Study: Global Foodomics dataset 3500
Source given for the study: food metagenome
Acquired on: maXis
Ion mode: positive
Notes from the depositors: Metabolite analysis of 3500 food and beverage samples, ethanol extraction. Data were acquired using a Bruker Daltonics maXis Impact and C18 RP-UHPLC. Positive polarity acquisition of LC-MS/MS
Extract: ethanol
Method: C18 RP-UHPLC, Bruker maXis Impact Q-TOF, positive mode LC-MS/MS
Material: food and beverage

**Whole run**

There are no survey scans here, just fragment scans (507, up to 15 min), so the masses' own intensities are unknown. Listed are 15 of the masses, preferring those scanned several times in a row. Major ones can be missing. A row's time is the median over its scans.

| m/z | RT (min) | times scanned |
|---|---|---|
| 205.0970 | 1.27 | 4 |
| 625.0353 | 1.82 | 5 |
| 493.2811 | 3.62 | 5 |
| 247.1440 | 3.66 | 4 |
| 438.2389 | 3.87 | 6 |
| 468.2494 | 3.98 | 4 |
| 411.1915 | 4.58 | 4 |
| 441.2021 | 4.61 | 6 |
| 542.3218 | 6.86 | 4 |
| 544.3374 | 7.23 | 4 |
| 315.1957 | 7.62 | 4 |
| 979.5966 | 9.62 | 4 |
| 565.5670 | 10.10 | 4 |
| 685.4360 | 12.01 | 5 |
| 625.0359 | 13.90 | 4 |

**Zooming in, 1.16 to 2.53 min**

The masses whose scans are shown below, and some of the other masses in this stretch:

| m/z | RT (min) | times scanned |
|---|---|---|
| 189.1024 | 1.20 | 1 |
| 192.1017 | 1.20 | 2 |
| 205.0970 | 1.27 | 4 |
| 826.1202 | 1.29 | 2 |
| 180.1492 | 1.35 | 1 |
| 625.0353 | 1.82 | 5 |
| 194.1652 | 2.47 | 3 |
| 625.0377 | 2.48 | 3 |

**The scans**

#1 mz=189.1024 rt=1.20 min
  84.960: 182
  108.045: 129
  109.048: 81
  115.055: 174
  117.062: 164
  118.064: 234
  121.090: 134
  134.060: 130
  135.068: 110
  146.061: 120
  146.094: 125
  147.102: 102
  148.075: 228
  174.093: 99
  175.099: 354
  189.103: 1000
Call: Composition C11H13N2O+; not identified further.

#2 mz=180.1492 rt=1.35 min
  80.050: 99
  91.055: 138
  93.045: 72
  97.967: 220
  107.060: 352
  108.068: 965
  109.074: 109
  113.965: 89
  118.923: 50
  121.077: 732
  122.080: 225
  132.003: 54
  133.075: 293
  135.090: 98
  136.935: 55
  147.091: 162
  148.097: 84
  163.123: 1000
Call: Ion C10H18N3+, likely [M+H]+ of C10H17N3; structure open. (p = 0.85).
Assigned peaks: 80.050 C5H6N+ loss of C5H12N2; 91.055 C7H7+ loss of C3H11N3; 93.045 C5H5N2+ loss of C5H13N; 107.060 C6H7N2+ loss of C4H11N; 108.068 C6H8N2+•; 121.077 C7H9N2+ loss of C3H9N; 163.123 C10H15N2+ loss of NH3

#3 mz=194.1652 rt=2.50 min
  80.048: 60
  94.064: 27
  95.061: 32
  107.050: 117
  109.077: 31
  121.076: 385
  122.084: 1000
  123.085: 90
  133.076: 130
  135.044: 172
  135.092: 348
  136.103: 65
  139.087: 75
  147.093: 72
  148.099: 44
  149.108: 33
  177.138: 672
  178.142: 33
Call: Ion C11H20N3+, likely [M+H]+ of C11H19N3; structure open. (p = 0.86). Class: Diazines.
Assigned peaks: 121.076 C7H9N2+ loss of C4H11N; 122.084 C7H10N2+•; 135.092 C8H11N2+ loss of C3H9N; 177.138 C11H17N2+ loss of NH3

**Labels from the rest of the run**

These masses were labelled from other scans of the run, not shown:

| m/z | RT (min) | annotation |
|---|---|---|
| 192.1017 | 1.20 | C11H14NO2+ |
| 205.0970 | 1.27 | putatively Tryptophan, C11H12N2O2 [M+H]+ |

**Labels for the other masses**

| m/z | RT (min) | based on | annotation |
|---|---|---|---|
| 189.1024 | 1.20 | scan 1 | probably C11H13N2O+ |
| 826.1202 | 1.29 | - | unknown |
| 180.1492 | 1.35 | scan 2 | probably C10H17N3 [M+H]+ |
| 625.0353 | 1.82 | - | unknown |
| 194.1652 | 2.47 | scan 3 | probably C11H19N3 [M+H]+ |
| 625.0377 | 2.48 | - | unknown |